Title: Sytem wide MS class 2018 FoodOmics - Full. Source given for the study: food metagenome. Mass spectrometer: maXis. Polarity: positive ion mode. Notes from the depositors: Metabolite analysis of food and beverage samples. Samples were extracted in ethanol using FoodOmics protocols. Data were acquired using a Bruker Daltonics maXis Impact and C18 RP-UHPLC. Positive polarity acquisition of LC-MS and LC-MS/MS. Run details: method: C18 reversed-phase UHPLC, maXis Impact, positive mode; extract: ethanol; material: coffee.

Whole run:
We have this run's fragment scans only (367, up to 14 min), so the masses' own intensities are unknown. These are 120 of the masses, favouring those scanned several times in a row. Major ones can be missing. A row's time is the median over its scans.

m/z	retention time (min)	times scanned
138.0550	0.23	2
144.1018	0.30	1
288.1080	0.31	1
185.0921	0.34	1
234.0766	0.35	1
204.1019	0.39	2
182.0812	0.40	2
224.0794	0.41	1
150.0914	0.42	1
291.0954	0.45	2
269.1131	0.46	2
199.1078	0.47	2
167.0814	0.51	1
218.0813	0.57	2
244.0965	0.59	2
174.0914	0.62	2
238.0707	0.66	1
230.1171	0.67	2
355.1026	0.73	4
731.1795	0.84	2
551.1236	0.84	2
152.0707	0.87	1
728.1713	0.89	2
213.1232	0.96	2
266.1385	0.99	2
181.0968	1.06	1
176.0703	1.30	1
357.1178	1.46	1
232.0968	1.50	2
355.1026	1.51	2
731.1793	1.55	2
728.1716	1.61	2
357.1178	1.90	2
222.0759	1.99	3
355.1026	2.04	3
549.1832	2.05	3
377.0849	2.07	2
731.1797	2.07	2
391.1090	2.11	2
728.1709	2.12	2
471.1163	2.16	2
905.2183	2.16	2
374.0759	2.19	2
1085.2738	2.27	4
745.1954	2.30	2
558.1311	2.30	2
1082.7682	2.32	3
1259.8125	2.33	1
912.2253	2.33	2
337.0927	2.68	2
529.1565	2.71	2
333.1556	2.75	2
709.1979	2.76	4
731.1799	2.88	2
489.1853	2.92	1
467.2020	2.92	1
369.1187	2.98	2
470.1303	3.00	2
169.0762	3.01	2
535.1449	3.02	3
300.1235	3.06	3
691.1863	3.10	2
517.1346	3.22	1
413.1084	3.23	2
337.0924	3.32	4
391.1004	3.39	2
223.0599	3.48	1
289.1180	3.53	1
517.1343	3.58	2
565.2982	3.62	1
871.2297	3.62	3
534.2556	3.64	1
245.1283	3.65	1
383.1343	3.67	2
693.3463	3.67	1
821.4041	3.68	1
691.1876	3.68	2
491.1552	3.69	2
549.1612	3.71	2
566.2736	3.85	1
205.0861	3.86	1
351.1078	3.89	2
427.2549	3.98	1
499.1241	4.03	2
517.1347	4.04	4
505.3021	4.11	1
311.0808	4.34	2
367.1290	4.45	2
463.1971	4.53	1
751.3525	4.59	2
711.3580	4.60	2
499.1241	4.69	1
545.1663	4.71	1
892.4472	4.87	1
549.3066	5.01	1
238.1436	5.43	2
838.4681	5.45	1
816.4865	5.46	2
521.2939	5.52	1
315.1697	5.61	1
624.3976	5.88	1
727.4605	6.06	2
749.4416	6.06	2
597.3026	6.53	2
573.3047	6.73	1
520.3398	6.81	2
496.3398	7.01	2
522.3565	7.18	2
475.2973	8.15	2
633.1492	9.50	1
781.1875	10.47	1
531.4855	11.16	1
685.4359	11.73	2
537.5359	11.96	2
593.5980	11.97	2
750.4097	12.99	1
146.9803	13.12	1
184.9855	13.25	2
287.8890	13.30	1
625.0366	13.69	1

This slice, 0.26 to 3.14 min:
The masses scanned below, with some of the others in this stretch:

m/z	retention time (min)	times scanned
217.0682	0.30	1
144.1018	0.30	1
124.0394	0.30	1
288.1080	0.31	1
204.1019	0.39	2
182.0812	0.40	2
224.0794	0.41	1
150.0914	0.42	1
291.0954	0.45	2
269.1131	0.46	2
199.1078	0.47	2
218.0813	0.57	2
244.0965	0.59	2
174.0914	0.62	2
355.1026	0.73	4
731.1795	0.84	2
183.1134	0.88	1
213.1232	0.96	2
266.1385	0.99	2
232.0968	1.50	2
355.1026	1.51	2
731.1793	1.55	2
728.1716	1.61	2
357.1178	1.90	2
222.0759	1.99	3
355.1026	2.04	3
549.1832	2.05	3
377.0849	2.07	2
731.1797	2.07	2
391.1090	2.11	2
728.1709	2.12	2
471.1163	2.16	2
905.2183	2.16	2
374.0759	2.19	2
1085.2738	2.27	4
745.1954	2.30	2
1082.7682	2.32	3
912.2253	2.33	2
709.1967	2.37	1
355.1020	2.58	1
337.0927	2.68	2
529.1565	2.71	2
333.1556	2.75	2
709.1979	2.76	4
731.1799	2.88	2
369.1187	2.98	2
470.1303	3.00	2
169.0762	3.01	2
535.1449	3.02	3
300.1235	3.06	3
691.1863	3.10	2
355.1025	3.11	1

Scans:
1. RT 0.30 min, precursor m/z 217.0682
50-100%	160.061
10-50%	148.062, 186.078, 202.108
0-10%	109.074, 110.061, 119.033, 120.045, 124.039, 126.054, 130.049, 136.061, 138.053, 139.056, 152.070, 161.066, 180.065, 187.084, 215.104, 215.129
Best ion formula, uncertain: C7H14NaO6+. This spectrum alone may not be enough to confirm it. Some main peaks are unassigned, so the spectrum may be mixed.

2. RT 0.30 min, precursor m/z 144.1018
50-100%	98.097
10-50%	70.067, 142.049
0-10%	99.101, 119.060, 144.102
Best ion formula, uncertain: C7H14NO2+. This spectrum alone may not be enough to confirm it. (p = 0.81).
Assigned peaks:
  m/z 144.102 C7H14NO2+ (precursor)
  m/z 98.097 C6H12N+ (CH2O2 lost)

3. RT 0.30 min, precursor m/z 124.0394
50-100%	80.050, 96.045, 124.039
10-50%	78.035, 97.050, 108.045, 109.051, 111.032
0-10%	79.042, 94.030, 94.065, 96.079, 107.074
[M+H]+ of C6H5NO2, probably nicotinic acid, O=C(O)c1cccnc1. (p = 0.85). Likely class: Pyridines and derivatives.
Assigned peaks:
  m/z 124.039 C6H6NO2+ (precursor)
  m/z 111.032 C5H5NO2+•
  m/z 96.045 C5H6NO+ (CO lost)
  m/z 80.050 C5H6N+ (CO2 lost)
Ranked candidates for C6H5NO2 [M+H]+:
  nicotinic acid, O=C(O)c1cccnc1 (85%)
  other (15%)

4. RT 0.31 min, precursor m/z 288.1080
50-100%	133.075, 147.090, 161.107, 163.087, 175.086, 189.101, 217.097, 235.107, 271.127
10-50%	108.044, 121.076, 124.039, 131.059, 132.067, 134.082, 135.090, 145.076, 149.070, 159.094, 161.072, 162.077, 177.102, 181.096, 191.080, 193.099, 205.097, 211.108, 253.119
Precursor loses C6H12O6 to 108.044. Low-mass fragments fit 162.077 C7H8N5+, 145.076 C9H9N2+, 124.039 C6H6NO2+, 121.076 C7H9N2+, 108.044 C6H6NO+. No confident formula. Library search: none.

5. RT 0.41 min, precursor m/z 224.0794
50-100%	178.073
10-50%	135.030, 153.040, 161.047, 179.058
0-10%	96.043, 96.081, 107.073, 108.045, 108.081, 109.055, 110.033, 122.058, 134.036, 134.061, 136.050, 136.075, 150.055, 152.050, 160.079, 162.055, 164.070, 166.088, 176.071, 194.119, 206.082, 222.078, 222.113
Likely formula C8H9N5O3 ([M+H]+, ion C8H10N5O3+). (p = 0.89).
Assigned peaks:
  m/z 178.073 C7H8N5O+ (CH2O2 lost)
  m/z 161.047 C7H5N4O+ (CH5NO2 lost)
  m/z 153.040 C5H5N4O2+ (C3H5NO lost)
  m/z 136.050 C6H6N3O+ (C2H4N2O2 lost)
  m/z 135.030 C5H3N4O+ (C3H7NO2 lost)
  m/z 108.045 C6H6NO+ (C2H4N4O2 lost)

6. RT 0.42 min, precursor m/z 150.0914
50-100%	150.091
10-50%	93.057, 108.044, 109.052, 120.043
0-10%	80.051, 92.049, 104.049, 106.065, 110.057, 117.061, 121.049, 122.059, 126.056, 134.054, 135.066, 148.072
Best ion formula, uncertain: C9H12NO+. This spectrum alone may not be enough to confirm it. (p = 0.54).
Assigned peaks:
  m/z 150.091 C9H12NO+ (precursor)
  m/z 109.052 C6H7NO+•
  m/z 108.044 C6H6NO+ (C3H6 lost)
  m/z 106.065 C7H8N+ (C2H4O lost)
  m/z 104.049 C7H6N+ (C2H6O lost)
  m/z 93.057 C6H7N+•
  m/z 92.049 C6H6N+ (C3H6O lost)

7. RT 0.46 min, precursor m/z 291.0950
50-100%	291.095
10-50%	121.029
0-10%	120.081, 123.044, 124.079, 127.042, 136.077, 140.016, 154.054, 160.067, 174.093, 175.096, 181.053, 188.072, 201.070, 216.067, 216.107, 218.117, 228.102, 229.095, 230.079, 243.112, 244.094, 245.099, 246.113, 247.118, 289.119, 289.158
Low-mass fragments fit 123.044 C7H7O2+, 120.081 C8H10N+. No confident formula. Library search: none.

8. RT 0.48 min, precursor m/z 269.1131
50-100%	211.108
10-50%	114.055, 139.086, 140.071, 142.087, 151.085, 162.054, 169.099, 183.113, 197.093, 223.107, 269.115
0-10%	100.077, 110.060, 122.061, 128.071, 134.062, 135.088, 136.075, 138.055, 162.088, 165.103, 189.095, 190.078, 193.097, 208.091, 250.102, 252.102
Best ion formula, uncertain: C12H17N2O5+. (p = 0.69).
Assigned peaks:
  m/z 269.115 C12H17N2O5+ (precursor)
  m/z 211.108 C10H15N2O3+ (C2H2O2 lost)
  m/z 197.093 C9H13N2O3+ (C3H4O2 lost)
  m/z 193.097 C10H13N2O2+ (C2H4O3 lost)
  m/z 183.113 C9H15N2O2+ (C3H2O3 lost)
  m/z 165.103 C9H13N2O+ (C3H4O4 lost)
  m/z 162.054 C9H8NO2+ (C3H9NO3 lost)
  m/z 142.087 C7H12NO2+ (C5H5NO3 lost)
  m/z 140.071 C7H10NO2+ (C5H7NO3 lost)
  m/z 139.086 C7H11N2O+ (C5H6O4 lost)
  m/z 138.055 C7H8NO2+ (C5H9NO3 lost)
  m/z 136.075 C8H10NO+ (C4H7NO4 lost)
  m/z 128.071 C6H10NO2+ (C6H7NO3 lost)
  m/z 122.061 C7H8NO+ (C5H9NO4 lost)
  m/z 114.055 C5H8NO2+ (C7H9NO3 lost)
  m/z 110.060 C6H8NO+ (C6H9NO4 lost)

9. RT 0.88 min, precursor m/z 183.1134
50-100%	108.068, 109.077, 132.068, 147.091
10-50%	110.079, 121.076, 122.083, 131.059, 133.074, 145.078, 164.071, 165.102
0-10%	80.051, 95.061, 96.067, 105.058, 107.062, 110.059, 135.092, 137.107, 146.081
Likely formula C9H14N2O2 ([M+H]+, ion C9H15N2O2+). This scan alone may not settle the call. (p = 0.82).
Assigned peaks:
  m/z 165.102 C9H13N2O+ (H2O lost)
  m/z 147.091 C9H11N2+ (2 H2O lost)
  m/z 137.107 C8H13N2+ (CH2O2 lost)
  m/z 135.092 C8H11N2+ (CH4O2 lost)
  m/z 132.068 C8H8N2+•
  m/z 122.083 C7H10N2+•
  m/z 121.076 C7H9N2+ (C2H6O2 lost)
  m/z 108.068 C6H8N2+•
Ranked candidates for C9H14N2O2 [M+H]+:
  3-(2-aminoanilino)propane-1,2-diol, Nc1ccccc1NCC(O)CO (10%)
  3-(4-aminoanilino)propane-1,2-diol, Nc1ccc(NCC(O)CO)cc1 (9%)
  CC(Nc1ccc(N)cc1)C(O)O (in silico) (3%)
  2-(4-aminoanilino)propane-1,3-diol, Nc1ccc(NC(CO)CO)cc1 (3%)
  other (75%)

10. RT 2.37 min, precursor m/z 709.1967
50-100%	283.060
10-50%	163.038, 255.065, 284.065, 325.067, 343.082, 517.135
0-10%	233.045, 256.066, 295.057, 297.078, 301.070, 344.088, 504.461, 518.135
Ion formula C32H37O18+; adduct and structure open. (p = 0.92).
Assigned peaks:
  m/z 517.135 C25H25O12+ (C7H12O6 lost)
  m/z 343.082 C18H15O7+
  m/z 301.070 C16H13O6+
  m/z 283.060 C16H11O5+
  m/z 255.065 C15H11O4+
  m/z 233.045 C12H9O5+

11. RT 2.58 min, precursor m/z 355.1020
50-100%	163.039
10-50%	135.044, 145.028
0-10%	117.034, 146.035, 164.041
Chlorogenic Acid, C16H18O9, [M+H]+, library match (level 2). SMILES O=C(C=Cc1ccc(O)c(O)c1)OC1CC(O)(C(=O)O)CC(O)C1O The isomer Cryptochlorogenic acid (O=C(C=Cc1ccc(O)c(O)c1)OC1C(O)CC(O)(C(=O)O)CC1O) fits about as well. Belongs to Organic oxygen compounds / Organooxygen compounds.
Assigned peaks:
  m/z 145.028 C9H5O2+
  m/z 135.044 C8H7O2+
  m/z 117.034 C8H5O+

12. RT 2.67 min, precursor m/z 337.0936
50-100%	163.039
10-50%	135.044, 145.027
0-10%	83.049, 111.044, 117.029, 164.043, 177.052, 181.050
Likely formula C16H16O8 ([M+H]+, ion C16H17O8+). (p = 0.81). Likely class: Cinnamic acids and derivatives.
Assigned peaks:
  m/z 181.050 C9H9O4+ (C7H8O4 lost)
  m/z 135.044 C8H7O2+
  m/z 111.044 C6H7O2+
Ranked candidates for C16H16O8 [M+H]+:
  Dactylifric acid, O=C(C=Cc1ccc(O)c(O)c1)OC1C=C(C(=O)O)CC(O)C1O (14%)
  3-Caffeoylquinic acid lactone, O=C(C=Cc1ccc(O)c(O)c1)OC1CC2(O)CC(OC2=O)C1O (9%)
  4-o-caffeoylshikimic acid, O=C(C=Cc1ccc(O)c(O)c1)OC1C(O)C=C(C(=O)O)CC1O (7%)
  O=C(C=Cc1ccc(O)c(O)c1)OC12CC(O)C(O)C(C1)OC2=O (5%)
  other (65%)

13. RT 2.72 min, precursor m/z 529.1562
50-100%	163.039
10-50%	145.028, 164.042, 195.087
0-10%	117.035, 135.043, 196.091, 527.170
Formula only (level 4): ion C23H20F3N8O4+; adduct uncertain.
Assigned peaks:
  m/z 195.087 C8H11N4O2+
  m/z 117.035 C5H6FO2+

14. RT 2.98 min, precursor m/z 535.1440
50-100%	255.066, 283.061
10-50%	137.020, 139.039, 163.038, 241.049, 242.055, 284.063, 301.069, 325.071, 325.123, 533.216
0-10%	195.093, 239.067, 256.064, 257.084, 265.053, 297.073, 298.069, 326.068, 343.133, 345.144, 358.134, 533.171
Ion formula C25H27O13+; adduct and structure open. (p = 0.97).
Assigned peaks:
  m/z 343.133 C23H19O3+
  m/z 325.123 C23H17O2+
  m/z 325.071 C18H13O6+
  m/z 283.061 C16H11O5+
  m/z 255.066 C15H11O4+
  m/z 241.049 C14H9O4+
  m/z 139.039 C7H7O3+

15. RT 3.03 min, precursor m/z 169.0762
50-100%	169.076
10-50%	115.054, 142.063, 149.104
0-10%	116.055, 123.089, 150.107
Ion formula C11H9N2+; adduct and structure open. This scan alone may not settle the call.

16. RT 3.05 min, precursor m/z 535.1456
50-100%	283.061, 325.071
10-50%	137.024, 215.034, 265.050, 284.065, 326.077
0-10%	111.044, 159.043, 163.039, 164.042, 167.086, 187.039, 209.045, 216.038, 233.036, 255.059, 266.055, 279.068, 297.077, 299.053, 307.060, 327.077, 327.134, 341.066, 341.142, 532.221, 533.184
Best ion formula, uncertain: C25H27O13+. (p = 0.73).
Assigned peaks:
  m/z 325.071 C18H13O6+
  m/z 307.060 C18H11O5+
  m/z 283.061 C16H11O5+
  m/z 265.050 C16H9O4+
  m/z 215.034 C12H7O4+
  m/z 187.039 C11H7O3+
  m/z 167.086 C13H11+
  m/z 137.024 C7H5O3+

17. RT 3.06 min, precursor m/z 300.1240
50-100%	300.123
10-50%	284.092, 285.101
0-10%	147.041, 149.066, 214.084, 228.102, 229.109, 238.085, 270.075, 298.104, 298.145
Ion formula C17H18NO4+; adduct and structure open. This scan alone may not settle the call.

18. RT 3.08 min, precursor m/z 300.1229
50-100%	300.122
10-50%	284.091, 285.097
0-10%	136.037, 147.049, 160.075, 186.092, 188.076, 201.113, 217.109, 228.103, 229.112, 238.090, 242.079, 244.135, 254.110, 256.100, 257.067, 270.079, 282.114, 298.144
Ion formula C17H18NO4+; adduct and structure open. This scan alone may not settle the call.

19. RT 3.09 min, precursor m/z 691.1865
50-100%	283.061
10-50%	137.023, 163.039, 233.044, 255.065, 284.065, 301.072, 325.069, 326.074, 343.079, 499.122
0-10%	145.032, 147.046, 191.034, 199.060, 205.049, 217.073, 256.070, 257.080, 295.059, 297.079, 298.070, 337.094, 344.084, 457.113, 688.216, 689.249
Best ion formula, uncertain: C32H35O17+. (p = 0.80).
Assigned peaks:
  m/z 499.122 C25H23O11+ (C7H12O6 lost)
  m/z 457.113 C23H21O10+
  m/z 301.072 C16H13O6+
  m/z 295.059 C17H11O5+
  m/z 283.061 C16H11O5+
  m/z 257.080 C15H13O4+
  m/z 255.065 C15H11O4+
  m/z 233.044 C12H9O5+
  m/z 205.049 C11H9O4+
  m/z 199.060 C9H11O5+
  m/z 191.034 C10H7O4+
  m/z 137.023 C7H5O3+

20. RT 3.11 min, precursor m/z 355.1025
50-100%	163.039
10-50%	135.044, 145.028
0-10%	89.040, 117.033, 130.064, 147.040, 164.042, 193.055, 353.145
Chlorogenic Acid, C16H18O9, [M+H]+, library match (level 2). SMILES O=C(C=Cc1ccc(O)c(O)c1)OC1CC(O)(C(=O)O)CC(O)C1O Alternative with the same formula: Cryptochlorogenic acid (O=C(C=Cc1ccc(O)c(O)c1)OC1C(O)CC(O)(C(=O)O)CC1O). Belongs to Organic oxygen compounds / Organooxygen compounds.
Assigned peaks:
  m/z 145.028 C9H5O2+
  m/z 135.044 C8H7O2+
  m/z 117.033 C8H5O+

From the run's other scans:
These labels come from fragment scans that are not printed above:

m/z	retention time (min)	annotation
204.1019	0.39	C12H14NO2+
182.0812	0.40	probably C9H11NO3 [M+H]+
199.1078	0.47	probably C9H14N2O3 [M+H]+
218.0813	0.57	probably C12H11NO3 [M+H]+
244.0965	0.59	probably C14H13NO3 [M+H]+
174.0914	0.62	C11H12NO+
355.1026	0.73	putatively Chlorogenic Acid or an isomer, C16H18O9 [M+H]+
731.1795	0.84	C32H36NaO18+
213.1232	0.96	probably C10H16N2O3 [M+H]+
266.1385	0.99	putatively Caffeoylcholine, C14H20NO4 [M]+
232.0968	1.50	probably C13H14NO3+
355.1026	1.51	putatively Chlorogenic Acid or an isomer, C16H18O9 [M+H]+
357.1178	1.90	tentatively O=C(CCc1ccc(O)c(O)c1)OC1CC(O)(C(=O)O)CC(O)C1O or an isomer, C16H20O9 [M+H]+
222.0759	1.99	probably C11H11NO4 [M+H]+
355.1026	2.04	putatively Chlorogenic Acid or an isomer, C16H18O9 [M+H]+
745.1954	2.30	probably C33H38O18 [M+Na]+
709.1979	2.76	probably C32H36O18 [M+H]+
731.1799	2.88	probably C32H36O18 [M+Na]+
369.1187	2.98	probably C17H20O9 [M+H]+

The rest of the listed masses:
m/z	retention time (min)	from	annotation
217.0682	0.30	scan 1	tentatively C7H14NaO6+ (the spectrum may be mixed)
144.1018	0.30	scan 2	tentatively C7H14NO2+
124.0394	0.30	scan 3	likely nicotinic acid, C6H5NO2 [M+H]+
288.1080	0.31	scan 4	unlabelled
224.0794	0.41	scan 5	probably C8H9N5O3 [M+H]+
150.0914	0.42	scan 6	tentatively C9H12NO+
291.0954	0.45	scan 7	unlabelled
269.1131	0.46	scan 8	tentatively C12H17N2O5+
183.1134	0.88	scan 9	probably C9H14N2O2 [M+H]+
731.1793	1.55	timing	probably [2M+Na]+ of the molecule that gives 355.1026 (putatively Chlorogenic Acid or an isomer)
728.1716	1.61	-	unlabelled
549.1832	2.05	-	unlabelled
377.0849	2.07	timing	probably [M+Na]+ of the molecule that gives 355.1026 (putatively Chlorogenic Acid or an isomer)
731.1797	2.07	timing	probably [2M+Na]+ of the molecule that gives 355.1026 (putatively Chlorogenic Acid or an isomer)
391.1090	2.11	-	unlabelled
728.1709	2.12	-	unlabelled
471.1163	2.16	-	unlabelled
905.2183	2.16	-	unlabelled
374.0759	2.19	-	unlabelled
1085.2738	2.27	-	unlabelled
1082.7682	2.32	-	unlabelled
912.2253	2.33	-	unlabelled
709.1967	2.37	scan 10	C32H37O18+
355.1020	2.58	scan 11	putatively Chlorogenic Acid or an isomer, C16H18O9 [M+H]+
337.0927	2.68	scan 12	probably C16H16O8 [M+H]+
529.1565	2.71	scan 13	C23H20F3N8O4+
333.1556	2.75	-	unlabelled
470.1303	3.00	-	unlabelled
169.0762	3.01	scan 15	probably C11H9N2+
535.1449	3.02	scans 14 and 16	C25H27O13+
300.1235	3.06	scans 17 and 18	probably C17H18NO4+
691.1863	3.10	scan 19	tentatively C32H35O17+
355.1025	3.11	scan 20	putatively Chlorogenic Acid or an isomer, C16H18O9 [M+H]+

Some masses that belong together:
- At 1.51 min, 2 masses probably come from one molecule, putatively Chlorogenic Acid or an isomer (C16H18O9): 355.1026 [M+H]+ and 731.1793 [2M+Na]+.
- At 2.04 min, 3 masses probably come from one molecule, putatively Chlorogenic Acid or an isomer (C16H18O9): 355.1026 [M+H]+, 377.0849 [M+Na]+ and 731.1797 [2M+Na]+.